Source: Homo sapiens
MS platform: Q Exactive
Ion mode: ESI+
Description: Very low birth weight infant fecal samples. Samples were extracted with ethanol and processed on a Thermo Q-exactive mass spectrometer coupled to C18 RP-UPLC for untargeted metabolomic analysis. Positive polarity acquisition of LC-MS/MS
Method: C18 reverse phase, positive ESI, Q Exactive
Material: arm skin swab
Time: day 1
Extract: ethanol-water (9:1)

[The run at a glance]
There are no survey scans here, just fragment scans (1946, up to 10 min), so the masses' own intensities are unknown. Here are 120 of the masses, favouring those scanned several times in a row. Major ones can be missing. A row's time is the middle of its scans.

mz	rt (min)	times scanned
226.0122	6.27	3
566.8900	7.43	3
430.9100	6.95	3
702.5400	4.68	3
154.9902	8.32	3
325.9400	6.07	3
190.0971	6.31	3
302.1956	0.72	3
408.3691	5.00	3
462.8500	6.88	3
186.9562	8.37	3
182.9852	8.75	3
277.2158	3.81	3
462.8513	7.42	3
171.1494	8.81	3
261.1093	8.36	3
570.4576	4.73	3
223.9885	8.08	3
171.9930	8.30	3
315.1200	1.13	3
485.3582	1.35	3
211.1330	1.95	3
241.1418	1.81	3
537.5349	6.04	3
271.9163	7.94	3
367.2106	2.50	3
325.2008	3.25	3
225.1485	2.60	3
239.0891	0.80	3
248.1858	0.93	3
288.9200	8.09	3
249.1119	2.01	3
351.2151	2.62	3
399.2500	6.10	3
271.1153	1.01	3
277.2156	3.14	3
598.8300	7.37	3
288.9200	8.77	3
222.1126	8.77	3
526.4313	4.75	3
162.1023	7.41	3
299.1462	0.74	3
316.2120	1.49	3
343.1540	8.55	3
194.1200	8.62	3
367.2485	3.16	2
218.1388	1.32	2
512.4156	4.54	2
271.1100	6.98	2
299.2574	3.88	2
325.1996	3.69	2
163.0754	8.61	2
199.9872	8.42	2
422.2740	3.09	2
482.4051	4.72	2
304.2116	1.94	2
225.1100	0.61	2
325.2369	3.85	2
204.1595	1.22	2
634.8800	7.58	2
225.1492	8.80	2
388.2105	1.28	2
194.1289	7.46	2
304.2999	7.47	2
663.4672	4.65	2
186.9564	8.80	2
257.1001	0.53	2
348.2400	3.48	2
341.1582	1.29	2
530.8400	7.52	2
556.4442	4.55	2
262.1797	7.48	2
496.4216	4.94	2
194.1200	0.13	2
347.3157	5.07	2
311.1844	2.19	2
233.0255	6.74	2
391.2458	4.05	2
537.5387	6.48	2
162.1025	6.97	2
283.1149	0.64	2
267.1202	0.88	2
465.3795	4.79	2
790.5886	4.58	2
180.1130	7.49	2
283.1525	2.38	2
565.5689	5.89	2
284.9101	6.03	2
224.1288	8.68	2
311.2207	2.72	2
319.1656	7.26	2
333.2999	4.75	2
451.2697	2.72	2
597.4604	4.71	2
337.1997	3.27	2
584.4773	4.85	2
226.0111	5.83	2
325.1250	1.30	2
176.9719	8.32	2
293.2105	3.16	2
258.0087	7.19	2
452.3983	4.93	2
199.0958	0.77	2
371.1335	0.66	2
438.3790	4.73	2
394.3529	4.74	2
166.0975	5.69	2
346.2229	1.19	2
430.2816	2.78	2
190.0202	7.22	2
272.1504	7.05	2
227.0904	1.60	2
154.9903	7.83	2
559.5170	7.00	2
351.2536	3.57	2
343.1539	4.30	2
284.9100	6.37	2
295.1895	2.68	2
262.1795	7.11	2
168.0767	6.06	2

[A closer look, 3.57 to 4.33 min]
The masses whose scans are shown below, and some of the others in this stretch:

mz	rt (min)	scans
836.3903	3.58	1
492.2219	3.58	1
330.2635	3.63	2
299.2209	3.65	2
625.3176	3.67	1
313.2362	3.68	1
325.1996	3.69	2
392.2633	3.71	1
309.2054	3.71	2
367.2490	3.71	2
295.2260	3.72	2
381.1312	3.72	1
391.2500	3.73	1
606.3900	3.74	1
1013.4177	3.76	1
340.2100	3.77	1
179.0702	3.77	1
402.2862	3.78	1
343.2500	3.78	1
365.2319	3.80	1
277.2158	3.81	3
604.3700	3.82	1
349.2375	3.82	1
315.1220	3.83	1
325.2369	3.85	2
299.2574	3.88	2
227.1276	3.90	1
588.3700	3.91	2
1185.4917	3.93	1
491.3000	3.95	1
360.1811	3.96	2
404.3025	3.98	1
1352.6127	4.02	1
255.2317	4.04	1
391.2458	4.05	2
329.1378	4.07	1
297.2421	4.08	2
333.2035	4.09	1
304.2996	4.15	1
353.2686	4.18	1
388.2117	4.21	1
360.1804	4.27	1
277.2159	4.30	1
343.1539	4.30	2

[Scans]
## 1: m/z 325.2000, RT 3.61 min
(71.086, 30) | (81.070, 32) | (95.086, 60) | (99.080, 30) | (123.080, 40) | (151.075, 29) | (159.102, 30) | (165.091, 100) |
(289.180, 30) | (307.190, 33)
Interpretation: Neutral losses: H2O to 307.190, 2 H2O to 289.180. Composition C18H29O5+; not identified further. A better scan would help confirm this.

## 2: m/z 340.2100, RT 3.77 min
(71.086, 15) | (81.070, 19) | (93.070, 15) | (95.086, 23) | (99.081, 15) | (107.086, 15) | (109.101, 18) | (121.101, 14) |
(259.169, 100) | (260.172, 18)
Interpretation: C18H30NO5+; most likely C18H26O5 as [M+NH4]+. No structure assigned.

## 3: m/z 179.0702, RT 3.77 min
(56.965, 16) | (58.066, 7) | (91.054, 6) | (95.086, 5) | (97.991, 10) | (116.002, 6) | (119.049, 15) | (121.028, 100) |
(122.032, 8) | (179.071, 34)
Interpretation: Composition C10H11O3+; not identified further.

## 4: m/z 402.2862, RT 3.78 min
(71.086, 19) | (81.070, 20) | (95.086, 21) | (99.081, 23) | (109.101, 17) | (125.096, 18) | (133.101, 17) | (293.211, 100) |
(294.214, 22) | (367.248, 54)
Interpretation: Neutral losses: H2O + NH3 to 367.248. A weak lead: MG 18:3;O2, C21H36O6, [M+NH4]+.

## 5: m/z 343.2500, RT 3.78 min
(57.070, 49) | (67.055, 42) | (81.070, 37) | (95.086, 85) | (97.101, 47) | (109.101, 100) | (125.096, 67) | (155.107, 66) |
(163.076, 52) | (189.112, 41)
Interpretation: Composition C19H35O5+; not identified further.

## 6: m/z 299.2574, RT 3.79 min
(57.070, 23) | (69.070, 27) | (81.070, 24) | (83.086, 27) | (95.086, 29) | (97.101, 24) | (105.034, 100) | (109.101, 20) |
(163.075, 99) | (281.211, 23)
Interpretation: Composition C18H35O3+; not identified further.

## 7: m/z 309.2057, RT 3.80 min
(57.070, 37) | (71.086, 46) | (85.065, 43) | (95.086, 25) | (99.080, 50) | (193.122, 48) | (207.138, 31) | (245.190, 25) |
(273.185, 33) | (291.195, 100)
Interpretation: Neutral losses: H2O to 291.195, 2 H2O to 273.185, CH2O2 + H2O to 245.190. A weak lead: FA 18:4;O2, C18H28O4, [M+H]+.

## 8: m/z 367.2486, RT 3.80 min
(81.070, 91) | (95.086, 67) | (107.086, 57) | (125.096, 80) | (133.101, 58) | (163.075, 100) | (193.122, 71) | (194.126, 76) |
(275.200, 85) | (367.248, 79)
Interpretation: Comes out with scan 4, and the two masses fit one molecule, C21H36O6, as [M+NH4]+ there and [M+H-H2O]+ here. The ion is then C21H35O5+.

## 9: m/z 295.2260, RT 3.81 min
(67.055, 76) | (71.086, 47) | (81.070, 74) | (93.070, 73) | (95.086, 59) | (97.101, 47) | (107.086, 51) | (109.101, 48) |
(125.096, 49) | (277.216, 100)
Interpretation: Neutral losses: H2O to 277.216. A weak lead: FA 18:3;O, C18H30O3, [M+H]+.

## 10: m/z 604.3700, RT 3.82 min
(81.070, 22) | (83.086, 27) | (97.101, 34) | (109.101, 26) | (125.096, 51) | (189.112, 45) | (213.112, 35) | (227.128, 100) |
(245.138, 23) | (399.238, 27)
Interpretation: C30H54NO11+; most likely C30H50O11 as [M+NH4]+. No structure assigned. Class: Glycerolipids.

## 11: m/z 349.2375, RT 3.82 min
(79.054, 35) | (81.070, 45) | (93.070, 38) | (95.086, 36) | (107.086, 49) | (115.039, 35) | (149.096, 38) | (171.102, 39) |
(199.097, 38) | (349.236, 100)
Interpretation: Composition C21H33O4+; not identified further.

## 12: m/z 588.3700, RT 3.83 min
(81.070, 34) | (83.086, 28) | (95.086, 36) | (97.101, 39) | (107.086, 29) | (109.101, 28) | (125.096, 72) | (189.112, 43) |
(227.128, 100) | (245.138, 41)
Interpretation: Ion formula probably C30H54NO10+. A better scan would help confirm this.

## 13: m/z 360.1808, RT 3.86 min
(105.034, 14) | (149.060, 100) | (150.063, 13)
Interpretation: Ion formula probably C20H26NO5+.

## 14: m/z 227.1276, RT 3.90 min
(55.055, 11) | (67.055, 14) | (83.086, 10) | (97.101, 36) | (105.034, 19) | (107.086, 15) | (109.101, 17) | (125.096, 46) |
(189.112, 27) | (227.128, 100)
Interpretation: Composition C12H19O4+; not identified further. Possibly formed in the source.

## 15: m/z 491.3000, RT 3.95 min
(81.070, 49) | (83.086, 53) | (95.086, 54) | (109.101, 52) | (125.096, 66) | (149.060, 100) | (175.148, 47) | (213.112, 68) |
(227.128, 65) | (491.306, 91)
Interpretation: Small ions: 109.101 C8H13+, 95.086 C7H11+, 83.086 C6H11+, 81.070 C6H9+. Tentative formulas, best first: C28H43O7+ 0.49.

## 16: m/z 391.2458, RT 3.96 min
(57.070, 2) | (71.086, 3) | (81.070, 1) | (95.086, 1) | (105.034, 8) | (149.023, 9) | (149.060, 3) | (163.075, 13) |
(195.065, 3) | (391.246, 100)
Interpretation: C21H36NaO5+; most likely C21H36O5 as [M+Na]+. No structure assigned. A better scan would help confirm this.

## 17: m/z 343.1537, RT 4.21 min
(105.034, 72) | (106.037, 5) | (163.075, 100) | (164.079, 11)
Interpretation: Tentatively Di(propylene glycol) dibenzoate, CC(COCC(C)OC(=O)c1ccccc1)OC(=O)c1ccccc1 (C20H22O5, [M+H]+). Class: Benzene and substituted derivatives.
Chance of each structure for C20H22O5 [M+H]+:
Di(propylene glycol) dibenzoate, CC(COCC(C)OC(=O)c1ccccc1)OC(=O)c1ccccc1 0.61
2-(2-benzoyloxypropoxy)propyl benzoate, CC(COC(=O)c1ccccc1)OCC(C)OC(=O)c1ccccc1 0.11
3-(3-benzoyloxypropoxy)propyl benzoate, O=C(OCCCOCCCOC(=O)c1ccccc1)c1ccccc1 0.10
2-(1-benzoyloxypropan-2-yloxy)propyl benzoate, CC(COC(=O)c1ccccc1)OC(C)COC(=O)c1ccccc1 0.09
none of these 0.09

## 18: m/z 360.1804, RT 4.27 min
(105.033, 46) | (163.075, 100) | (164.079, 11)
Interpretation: Tentatively Di(propylene glycol) dibenzoate, CC(COCC(C)OC(=O)c1ccccc1)OC(=O)c1ccccc1 (C20H22O5, [M+NH4]+). Class: Benzene and substituted derivatives.
Chance of each structure for C20H22O5 [M+NH4]+:
Di(propylene glycol) dibenzoate, CC(COCC(C)OC(=O)c1ccccc1)OC(=O)c1ccccc1 0.63
2-(2-benzoyloxypropoxy)propyl benzoate, CC(COC(=O)c1ccccc1)OCC(C)OC(=O)c1ccccc1 0.14
2-(1-benzoyloxypropan-2-yloxy)propyl benzoate, CC(COC(=O)c1ccccc1)OC(C)COC(=O)c1ccccc1 0.06
3-(3-benzoyloxypropoxy)propyl benzoate, O=C(OCCCOCCCOC(=O)c1ccccc1)c1ccccc1 0.04
none of these 0.13

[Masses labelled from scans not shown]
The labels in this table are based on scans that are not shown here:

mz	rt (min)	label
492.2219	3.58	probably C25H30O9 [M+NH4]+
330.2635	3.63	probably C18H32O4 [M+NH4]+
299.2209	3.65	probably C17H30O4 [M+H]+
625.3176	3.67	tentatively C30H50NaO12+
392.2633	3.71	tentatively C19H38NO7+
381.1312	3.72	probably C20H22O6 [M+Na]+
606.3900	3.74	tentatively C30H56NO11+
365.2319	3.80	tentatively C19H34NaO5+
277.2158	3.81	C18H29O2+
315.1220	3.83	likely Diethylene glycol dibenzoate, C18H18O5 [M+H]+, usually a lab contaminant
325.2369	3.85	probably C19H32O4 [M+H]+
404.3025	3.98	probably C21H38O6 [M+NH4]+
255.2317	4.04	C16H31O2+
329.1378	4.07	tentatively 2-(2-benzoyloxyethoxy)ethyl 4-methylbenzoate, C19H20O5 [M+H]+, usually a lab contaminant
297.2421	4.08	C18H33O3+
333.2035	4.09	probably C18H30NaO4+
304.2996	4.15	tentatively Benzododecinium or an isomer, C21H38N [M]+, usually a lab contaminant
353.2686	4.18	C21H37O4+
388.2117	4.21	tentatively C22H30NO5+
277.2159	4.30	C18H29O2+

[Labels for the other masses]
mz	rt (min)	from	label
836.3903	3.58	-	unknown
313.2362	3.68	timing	probably [M+H]+ of the molecule that gives 330.2635 (C18H32O4)
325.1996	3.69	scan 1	probably C18H29O5+
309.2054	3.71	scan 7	tentatively FA 18:4;O2, C18H28O4 [M+H]+
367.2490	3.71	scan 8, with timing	probably [M+H-H2O]+ of the molecule that gives 402.2862 (tentatively MG 18:3;O2)
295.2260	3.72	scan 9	tentatively FA 18:3;O, C18H30O3 [M+H]+
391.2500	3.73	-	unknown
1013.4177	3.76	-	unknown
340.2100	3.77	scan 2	probably C18H26O5 [M+NH4]+
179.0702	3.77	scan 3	C10H11O3+
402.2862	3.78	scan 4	tentatively MG 18:3;O2, C21H36O6 [M+NH4]+
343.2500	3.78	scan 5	C19H35O5+
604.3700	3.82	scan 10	probably C30H50O11 [M+NH4]+
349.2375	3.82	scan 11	C21H33O4+
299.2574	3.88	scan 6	C18H35O3+
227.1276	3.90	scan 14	C12H19O4+
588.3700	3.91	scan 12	tentatively C30H54NO10+
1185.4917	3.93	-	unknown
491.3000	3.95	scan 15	unknown
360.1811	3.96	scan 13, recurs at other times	tentatively C20H26NO5+ (perhaps background, or a peak's tail)
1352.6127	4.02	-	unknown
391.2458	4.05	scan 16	probably C21H36O5 [M+Na]+
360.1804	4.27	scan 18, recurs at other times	tentatively Di(propylene glycol) dibenzoate, C20H22O5 [M+NH4]+, usually a lab contaminant (perhaps background, or a peak's tail)
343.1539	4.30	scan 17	tentatively Di(propylene glycol) dibenzoate, C20H22O5 [M+H]+, usually a lab contaminant

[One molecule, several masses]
- At 3.63 min, 2 masses probably come from one molecule, C18H32O4: 330.2635 [M+NH4]+ and 313.2362 [M+H]+.
- At 3.78 min, 2 masses probably come from one molecule, tentatively MG 18:3;O2 (C21H36O6): 402.2862 [M+NH4]+ and 367.2490 [M+H-H2O]+.